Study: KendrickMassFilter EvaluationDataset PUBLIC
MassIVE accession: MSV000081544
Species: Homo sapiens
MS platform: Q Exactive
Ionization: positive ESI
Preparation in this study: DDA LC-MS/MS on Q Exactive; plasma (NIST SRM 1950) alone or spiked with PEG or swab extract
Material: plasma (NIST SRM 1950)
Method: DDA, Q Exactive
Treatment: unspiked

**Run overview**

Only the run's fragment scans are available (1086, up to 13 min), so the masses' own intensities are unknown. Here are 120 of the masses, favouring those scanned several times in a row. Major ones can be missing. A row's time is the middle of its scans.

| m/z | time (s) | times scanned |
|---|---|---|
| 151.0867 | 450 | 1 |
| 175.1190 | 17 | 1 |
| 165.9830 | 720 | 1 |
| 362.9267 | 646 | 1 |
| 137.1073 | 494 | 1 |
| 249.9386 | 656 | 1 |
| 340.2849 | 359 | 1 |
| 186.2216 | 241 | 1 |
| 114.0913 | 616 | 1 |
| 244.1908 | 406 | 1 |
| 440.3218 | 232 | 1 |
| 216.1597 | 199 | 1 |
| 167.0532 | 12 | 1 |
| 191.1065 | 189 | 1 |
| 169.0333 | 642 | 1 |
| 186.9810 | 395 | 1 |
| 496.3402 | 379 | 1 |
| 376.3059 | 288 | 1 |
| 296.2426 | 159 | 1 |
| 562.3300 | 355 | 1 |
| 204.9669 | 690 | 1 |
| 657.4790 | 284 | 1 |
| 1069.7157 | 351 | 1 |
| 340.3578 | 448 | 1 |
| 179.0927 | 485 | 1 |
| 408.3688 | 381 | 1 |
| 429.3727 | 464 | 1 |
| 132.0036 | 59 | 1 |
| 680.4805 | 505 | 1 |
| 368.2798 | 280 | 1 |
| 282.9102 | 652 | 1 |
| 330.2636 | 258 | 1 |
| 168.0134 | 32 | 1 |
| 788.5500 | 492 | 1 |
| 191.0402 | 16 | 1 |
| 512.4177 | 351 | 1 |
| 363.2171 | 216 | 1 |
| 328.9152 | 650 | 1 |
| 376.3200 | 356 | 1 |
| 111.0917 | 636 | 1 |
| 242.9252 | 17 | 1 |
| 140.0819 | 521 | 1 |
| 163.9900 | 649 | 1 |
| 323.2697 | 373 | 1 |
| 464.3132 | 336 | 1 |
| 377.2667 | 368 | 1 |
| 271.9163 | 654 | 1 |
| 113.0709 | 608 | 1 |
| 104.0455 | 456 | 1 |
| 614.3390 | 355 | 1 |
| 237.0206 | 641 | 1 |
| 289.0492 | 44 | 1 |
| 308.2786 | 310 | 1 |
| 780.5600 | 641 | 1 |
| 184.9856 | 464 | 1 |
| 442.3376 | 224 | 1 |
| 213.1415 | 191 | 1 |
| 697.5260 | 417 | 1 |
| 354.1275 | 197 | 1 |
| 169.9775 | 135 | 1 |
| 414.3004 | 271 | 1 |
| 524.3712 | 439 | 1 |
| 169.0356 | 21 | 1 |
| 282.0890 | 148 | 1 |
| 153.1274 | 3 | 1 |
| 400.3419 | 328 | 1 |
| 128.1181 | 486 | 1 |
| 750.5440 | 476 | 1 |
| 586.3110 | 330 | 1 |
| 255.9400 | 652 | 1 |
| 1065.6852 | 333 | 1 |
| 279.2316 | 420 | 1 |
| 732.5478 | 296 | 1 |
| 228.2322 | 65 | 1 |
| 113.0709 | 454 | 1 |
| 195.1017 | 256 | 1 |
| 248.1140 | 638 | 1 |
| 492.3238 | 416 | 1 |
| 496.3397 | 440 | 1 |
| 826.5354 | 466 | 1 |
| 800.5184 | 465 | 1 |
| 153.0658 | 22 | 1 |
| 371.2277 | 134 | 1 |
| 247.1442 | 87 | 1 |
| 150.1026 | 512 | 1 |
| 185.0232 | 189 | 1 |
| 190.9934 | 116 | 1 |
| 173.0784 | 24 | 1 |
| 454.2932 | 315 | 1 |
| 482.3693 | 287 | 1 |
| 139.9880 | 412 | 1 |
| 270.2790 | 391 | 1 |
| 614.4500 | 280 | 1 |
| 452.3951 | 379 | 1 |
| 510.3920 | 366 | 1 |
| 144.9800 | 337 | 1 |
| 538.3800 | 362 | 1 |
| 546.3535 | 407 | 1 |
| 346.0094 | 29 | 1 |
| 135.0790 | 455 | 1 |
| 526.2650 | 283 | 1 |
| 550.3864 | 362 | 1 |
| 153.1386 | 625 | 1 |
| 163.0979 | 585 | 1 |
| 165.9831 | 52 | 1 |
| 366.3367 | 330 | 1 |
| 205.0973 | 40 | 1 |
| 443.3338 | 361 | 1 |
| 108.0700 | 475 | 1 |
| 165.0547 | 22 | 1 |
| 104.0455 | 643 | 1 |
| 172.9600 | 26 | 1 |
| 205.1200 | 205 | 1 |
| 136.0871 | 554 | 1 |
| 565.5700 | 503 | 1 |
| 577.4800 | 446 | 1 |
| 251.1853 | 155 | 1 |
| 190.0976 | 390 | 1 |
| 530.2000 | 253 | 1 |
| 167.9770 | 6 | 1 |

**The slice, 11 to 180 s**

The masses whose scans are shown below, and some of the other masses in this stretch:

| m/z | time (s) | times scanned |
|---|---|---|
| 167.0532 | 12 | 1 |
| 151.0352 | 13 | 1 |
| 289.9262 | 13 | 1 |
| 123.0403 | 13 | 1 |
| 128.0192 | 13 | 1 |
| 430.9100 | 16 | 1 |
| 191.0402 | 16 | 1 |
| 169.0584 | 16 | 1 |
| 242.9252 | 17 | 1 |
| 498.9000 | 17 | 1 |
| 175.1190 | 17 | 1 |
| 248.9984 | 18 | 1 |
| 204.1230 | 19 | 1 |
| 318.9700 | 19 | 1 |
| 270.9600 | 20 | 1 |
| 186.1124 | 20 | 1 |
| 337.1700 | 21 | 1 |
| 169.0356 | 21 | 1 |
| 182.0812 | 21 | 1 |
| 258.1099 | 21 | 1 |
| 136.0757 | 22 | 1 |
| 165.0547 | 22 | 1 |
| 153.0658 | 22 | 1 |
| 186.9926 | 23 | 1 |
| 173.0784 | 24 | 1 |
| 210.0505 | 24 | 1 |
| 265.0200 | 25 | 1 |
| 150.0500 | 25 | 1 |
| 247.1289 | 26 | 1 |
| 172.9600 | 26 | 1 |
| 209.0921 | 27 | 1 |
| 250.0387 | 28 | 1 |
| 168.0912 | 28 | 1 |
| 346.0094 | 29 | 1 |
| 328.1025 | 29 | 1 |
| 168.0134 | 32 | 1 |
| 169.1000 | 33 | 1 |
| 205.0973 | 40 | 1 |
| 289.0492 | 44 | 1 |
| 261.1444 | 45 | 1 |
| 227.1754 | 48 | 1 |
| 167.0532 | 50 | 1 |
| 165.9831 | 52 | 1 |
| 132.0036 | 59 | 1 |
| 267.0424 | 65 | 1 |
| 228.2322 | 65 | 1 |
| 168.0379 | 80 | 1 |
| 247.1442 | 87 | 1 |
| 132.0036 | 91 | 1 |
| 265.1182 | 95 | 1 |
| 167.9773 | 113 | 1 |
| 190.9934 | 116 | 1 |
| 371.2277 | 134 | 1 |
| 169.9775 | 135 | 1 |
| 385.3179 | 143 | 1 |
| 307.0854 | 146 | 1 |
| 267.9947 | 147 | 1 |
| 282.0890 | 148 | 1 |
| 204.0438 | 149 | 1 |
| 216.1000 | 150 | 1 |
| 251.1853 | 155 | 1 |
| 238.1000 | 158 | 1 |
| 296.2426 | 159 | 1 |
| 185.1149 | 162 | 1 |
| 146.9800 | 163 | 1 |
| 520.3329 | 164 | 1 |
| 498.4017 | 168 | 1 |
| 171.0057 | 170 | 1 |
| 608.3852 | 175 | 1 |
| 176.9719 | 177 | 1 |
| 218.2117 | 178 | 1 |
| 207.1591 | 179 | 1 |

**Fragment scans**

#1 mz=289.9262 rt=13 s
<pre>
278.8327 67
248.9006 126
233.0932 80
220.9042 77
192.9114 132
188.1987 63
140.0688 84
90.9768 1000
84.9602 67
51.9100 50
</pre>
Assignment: Reads as inorganic or metal-containing ion. Confidence 0.65.

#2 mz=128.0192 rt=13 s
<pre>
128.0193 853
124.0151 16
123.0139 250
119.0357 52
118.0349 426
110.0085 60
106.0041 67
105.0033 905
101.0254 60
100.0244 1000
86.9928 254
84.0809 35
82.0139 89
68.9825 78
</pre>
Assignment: Probably not a sample metabolite as such: magnesium adduct ion, MgC3H6NO3+. Confidence 0.73.

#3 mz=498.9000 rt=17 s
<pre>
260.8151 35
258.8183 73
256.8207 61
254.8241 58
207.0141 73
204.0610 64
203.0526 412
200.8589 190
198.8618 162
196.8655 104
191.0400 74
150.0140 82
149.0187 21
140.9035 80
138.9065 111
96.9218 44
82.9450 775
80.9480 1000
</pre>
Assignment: Reads as salt cluster ion. Confidence 0.80.

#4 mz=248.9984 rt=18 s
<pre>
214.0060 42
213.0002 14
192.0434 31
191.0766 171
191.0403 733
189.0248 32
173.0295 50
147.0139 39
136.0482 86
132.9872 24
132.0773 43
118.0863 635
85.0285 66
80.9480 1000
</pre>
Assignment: No formula scored well. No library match.

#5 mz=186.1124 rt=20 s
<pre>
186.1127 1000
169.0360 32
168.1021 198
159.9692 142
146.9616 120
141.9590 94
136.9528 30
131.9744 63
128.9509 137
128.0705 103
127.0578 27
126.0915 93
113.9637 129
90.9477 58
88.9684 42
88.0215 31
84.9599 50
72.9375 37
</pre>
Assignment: Ion C9H16NO3+, likely [M+H]+ of C9H15NO3; structure open.

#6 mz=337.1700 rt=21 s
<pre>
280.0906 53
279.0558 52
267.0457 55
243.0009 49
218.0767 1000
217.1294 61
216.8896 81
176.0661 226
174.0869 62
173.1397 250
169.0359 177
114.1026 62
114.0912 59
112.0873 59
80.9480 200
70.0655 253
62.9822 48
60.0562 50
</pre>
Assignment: Fragments with one fitting formula: 174.0869 C6H12N3O3+, 173.1397 C7H17N4O+, 114.1026 C5H12N3+, 114.0912 C6H12NO+, 112.0873 C5H10N3+, 70.0655 C4H8N+. Often a marker: 70.0655 (proline immonium); isomers are possible. No formula scored well. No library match.

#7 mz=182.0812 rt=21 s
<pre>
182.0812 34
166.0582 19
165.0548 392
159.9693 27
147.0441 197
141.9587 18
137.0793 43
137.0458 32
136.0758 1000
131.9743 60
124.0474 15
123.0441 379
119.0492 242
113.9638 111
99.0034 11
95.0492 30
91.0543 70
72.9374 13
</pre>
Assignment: C9H11NO3, seen as [M+H]+. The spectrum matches Tyrosine, NC(Cc1ccc(O)cc1)C(=O)O (MSI level 2). Class: Carboxylic acids and derivatives.
Peak formulas, by exact mass: m/z 91.0543 C7H7+ loss of C2H5NO3; m/z 95.0492 C6H7O+ loss of C3H5NO2; m/z 119.0492 C8H7O+ loss of CH5NO2; m/z 123.0441 C7H7O2+ loss of C2H5NO; m/z 136.0758 C8H10NO+ loss of CH2O2; m/z 147.0441 C9H7O2+ loss of H2O + NH3; m/z 165.0548 C9H9O3+ loss of NH3; m/z 182.0812 C9H12NO3+ (precursor)

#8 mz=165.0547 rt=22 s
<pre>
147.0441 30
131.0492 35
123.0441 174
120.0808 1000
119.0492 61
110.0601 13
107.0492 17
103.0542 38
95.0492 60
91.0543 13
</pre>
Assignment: Appears at about the same time as scan 7, and together they fit one molecule, C9H11NO3, as [M+H]+ there and [M+H-NH3]+ here. Going by this scan only: Neutral losses: C2H2O to 123.0441. Fragments with one fitting formula: 123.0441 C7H7O2+, 95.0492 C6H7O+. No formula scored well. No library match.

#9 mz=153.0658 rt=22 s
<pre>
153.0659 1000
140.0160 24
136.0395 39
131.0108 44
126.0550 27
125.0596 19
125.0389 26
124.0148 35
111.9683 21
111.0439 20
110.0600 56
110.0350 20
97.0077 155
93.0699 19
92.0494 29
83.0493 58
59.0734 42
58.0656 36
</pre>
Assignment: Ion C7H9N2O2+, likely [M+H]+ of C7H8N2O2; structure open.

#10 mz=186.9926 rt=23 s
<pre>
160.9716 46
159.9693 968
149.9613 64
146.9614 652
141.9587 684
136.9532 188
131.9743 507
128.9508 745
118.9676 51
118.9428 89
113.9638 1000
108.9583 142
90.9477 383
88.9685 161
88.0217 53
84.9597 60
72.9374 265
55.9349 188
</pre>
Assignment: Reads as inorganic or metal-containing ion. Confidence 0.80.

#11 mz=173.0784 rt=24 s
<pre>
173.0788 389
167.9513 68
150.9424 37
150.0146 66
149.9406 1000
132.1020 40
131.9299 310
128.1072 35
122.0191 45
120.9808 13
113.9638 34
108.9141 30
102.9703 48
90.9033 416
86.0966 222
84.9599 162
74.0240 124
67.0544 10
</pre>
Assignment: No formula scored well. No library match.

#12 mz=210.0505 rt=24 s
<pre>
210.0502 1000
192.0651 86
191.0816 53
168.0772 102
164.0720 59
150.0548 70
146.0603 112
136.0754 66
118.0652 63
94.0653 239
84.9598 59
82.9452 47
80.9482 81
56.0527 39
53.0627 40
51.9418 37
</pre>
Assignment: No formula scored well. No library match.

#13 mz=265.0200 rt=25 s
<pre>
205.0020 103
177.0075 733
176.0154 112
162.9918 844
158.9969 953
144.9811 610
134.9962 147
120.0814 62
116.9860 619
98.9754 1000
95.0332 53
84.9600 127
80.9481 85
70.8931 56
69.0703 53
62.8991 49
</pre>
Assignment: Probably not a sample metabolite as such: calcium adduct ion, CaC5H14O8Na+. Confidence 0.74.

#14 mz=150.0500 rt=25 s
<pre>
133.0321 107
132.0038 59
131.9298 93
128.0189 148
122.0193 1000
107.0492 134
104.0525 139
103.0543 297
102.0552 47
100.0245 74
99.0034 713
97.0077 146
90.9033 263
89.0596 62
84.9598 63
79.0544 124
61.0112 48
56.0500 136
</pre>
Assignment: Neutral losses: C2H4 to 122.0193. Fragments with one fitting formula: 103.0543 C8H7+, 79.0544 C6H7+. No formula scored well. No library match.

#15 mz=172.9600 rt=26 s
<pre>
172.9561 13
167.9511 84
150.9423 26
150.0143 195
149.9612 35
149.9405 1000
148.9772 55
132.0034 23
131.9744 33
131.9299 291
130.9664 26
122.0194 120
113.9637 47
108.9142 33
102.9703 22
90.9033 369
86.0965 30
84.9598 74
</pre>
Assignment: Reads as inorganic or metal-containing ion. Confidence 0.80.

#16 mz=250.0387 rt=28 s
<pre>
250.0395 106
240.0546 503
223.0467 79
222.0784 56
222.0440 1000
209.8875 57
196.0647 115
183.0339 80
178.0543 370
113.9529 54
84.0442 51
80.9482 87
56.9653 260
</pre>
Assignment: Probably not a sample metabolite as such: calcium adduct ion, CaC10H12NO4+. Confidence 0.94.

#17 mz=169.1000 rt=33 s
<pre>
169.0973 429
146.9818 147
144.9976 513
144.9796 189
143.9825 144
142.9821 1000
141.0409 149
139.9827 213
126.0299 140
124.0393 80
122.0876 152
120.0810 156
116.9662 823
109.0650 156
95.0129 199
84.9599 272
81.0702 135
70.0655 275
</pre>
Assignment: Fragments with one fitting formula: 81.0702 C6H9+. No formula scored well. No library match.

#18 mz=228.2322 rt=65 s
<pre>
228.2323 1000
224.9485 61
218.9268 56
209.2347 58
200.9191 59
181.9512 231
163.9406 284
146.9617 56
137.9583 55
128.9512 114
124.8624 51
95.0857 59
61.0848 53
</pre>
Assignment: Reads as inorganic or metal-containing ion. Confidence 0.80.

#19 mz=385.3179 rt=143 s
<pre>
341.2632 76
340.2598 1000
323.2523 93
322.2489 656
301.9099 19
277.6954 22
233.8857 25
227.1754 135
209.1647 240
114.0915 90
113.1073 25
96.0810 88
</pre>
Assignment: Neutral losses: C2H7N to 340.2598. Ranked ion formulas (unconfirmed): C20H41N4O3+ 0.59. The first would be C20H40N4O3 as [M+H]+. Under C20H41N4O3+: peaks explained: 340.2598 C18H34N3O3+, 322.2489 C18H32N3O2+, 227.1754 C12H23N2O2+, 209.1647 C12H21N2O+, 114.0915 C6H12NO+, 96.0810 C6H10N+. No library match.

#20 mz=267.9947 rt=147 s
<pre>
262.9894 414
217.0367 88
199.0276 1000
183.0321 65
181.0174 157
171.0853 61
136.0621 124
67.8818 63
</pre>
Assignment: Reads as metal adduct ion. Confidence 0.72.

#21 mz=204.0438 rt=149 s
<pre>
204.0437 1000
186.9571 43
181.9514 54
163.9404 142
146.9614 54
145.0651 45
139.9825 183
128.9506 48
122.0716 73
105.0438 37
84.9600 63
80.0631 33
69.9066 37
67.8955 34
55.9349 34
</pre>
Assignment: Reads as inorganic or metal-containing ion. Confidence 0.80.

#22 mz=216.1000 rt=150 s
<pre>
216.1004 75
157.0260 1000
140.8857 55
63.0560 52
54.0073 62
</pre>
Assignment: Best ion formula, uncertain: C11H15NNaO2+. This ion alone may not settle the call. Confidence 0.72.
Peak formulas, by exact mass: m/z 157.0260 C8H6NaO2+ loss of C3H9N; m/z 216.1004 C11H15NNaO2+ (precursor)

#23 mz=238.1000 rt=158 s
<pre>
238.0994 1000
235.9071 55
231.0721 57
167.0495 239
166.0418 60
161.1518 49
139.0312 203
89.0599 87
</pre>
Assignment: Best ion formula, uncertain: C13H17ClNO+. Confidence 0.86.
Peak formulas, by exact mass: m/z 139.0312 C8H8Cl+ loss of C5H9NO; m/z 166.0418 C9H9ClN+ loss of C4H8O; m/z 167.0495 C9H10ClN+•; m/z 238.0994 C13H17ClNO+ (precursor)

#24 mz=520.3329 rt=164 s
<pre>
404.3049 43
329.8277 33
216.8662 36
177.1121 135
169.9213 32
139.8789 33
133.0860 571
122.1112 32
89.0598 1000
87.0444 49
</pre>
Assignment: Tentatively undecaethylene glycol, OCCOCCOCCOCCOCCOCCOCCOCCOCCOCCOCCO (C22H46O12, [M+NH4]+). Confidence 0.68. Likely class: Organooxygen compounds.
Peak formulas, by exact mass: m/z 87.0444 C4H7O2+; m/z 89.0598 C4H9O2+; m/z 133.0860 C6H13O3+; m/z 177.1121 C8H17O4+
Candidates for C22H46O12 [M+NH4]+, with the chance of each: undecaethylene glycol, OCCOCCOCCOCCOCCOCCOCCOCCOCCOCCOCCO, p=0.68; not listed, p=0.32

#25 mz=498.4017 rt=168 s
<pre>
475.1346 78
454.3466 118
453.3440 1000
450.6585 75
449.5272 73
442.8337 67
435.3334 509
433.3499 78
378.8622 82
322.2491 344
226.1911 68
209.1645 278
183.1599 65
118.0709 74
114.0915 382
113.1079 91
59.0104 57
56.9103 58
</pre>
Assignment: Neutral losses: C2H7N to 453.3440. Fragments with one fitting formula: 114.0915 C6H12NO+, 113.1079 C6H13N2+. Ranked ion formulas (unconfirmed): C26H52N5O4+ 0.21. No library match.

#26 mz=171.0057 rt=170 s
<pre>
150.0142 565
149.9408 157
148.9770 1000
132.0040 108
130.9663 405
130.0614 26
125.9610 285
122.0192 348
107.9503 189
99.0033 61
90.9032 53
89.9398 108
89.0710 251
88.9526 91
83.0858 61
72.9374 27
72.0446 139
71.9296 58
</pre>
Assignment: Reads as inorganic or metal-containing ion. Confidence 0.80.

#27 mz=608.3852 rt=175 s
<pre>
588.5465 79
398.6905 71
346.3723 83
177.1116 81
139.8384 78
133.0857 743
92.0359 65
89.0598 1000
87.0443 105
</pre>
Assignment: [M+NH4]+ of C26H54O14, probably HO-PEG13-OH, OCCOCCOCCOCCOCCOCCOCCOCCOCCOCCOCCOCCOCCO. Confidence 0.79. Likely class: Organooxygen compounds.
Peak formulas, by exact mass: m/z 87.0443 C4H7O2+; m/z 89.0598 C4H9O2+ (piece *CCOCCO); m/z 133.0857 C6H13O3+ (piece *CCOCCOCCO); m/z 177.1116 C8H17O4+ (piece *CCOCCOCCOCCO)
Candidates for C26H54O14 [M+NH4]+, with the chance of each: HO-PEG13-OH, OCCOCCOCCOCCOCCOCCOCCOCCOCCOCCOCCOCCOCCO, p=0.79; not listed, p=0.21

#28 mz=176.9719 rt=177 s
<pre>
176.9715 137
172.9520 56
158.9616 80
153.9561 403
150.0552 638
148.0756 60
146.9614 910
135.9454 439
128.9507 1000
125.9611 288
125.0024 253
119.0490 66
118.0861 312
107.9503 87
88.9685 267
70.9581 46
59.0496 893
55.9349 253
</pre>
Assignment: Reads as inorganic or metal-containing ion. Confidence 0.80.

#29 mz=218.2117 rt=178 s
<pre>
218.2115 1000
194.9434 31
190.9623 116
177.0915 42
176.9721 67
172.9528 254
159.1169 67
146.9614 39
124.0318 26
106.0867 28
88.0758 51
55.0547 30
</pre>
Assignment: Best ion formula, uncertain: C12H28NO2+.

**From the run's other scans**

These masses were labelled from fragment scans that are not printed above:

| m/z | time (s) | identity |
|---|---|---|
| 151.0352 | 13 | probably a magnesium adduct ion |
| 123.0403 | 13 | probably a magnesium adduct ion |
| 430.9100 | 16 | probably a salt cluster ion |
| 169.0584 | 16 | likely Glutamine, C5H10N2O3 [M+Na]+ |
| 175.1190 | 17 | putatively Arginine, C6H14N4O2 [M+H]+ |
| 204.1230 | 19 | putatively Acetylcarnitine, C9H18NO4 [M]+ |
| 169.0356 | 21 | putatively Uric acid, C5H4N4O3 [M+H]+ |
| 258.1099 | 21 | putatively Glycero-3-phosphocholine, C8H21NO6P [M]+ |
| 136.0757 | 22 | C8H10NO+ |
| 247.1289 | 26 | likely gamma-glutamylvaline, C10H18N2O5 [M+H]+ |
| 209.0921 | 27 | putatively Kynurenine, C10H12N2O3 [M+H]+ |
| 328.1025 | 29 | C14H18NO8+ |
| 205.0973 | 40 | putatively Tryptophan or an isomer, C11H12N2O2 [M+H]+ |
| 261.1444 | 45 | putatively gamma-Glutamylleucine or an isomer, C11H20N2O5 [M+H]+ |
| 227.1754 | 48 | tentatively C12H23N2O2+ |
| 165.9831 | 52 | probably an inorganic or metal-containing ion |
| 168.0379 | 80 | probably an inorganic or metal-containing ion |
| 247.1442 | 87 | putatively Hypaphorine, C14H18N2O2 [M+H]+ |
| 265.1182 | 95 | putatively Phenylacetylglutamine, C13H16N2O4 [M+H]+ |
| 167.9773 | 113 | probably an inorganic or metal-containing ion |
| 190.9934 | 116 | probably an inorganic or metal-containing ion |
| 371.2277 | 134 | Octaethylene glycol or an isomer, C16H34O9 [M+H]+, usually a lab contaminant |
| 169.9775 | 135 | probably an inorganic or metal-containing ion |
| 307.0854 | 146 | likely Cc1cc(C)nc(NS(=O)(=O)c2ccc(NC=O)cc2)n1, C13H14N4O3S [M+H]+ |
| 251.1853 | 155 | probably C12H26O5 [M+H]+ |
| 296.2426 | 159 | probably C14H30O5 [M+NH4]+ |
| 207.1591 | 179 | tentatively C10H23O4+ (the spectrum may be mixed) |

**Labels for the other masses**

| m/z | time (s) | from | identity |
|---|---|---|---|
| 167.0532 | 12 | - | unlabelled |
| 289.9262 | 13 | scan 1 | probably an inorganic or metal-containing ion |
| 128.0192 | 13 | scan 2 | probably a magnesium adduct ion |
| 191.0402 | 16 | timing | probably [M+2Na-H]+ of the molecule that gives 169.0584 (likely Glutamine) |
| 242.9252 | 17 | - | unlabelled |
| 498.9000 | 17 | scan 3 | probably a salt cluster ion |
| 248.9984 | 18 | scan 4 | unlabelled |
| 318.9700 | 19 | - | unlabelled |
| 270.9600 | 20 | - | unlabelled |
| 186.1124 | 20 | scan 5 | probably C9H15NO3 [M+H]+ |
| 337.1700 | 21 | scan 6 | unlabelled |
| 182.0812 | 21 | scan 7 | putatively Tyrosine, C9H11NO3 [M+H]+ |
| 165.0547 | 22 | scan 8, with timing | probably [M+H-NH3]+ of the molecule that gives 182.0812 (putatively Tyrosine) |
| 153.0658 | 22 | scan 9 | probably C7H8N2O2 [M+H]+ |
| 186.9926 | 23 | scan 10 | probably an inorganic or metal-containing ion |
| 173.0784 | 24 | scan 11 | unlabelled |
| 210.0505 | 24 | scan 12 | unlabelled |
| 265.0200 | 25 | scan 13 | probably a calcium adduct ion |
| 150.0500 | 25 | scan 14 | unlabelled |
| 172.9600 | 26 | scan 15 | probably an inorganic or metal-containing ion |
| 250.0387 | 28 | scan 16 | probably a calcium adduct ion |
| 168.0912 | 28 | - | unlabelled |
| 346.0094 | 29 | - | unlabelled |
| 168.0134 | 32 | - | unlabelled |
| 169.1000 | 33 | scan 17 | unlabelled |
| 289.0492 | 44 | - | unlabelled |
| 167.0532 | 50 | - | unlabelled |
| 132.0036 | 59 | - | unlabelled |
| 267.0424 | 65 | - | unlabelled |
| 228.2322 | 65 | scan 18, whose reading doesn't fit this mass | unlabelled |
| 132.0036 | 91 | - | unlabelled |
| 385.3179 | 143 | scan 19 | unlabelled |
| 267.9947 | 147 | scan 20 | probably a metal adduct ion |
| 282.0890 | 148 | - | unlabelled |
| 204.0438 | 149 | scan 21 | probably an inorganic or metal-containing ion |
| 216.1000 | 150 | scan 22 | tentatively C11H15NNaO2+ |
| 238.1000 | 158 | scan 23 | tentatively C13H17ClNO+ |
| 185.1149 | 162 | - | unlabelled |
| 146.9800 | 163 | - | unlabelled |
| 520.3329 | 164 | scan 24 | tentatively undecaethylene glycol, C22H46O12 [M+NH4]+, usually a lab contaminant |
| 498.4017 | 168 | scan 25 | unlabelled |
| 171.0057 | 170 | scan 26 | probably an inorganic or metal-containing ion |
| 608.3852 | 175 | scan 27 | likely HO-PEG13-OH, C26H54O14 [M+NH4]+, usually a lab contaminant |
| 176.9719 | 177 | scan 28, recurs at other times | probably an inorganic or metal-containing ion (perhaps background, or a peak's tail) |
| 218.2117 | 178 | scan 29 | tentatively C12H28NO2+ |

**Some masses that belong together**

- At 16 s, 2 masses probably come from one molecule, likely Glutamine (C5H10N2O3): 169.0584 [M+Na]+ and 191.0402 [M+2Na-H]+.
- At 21 s, 2 masses probably come from one molecule, putatively Tyrosine (C9H11NO3): 182.0812 [M+H]+ and 165.0547 [M+H-NH3]+.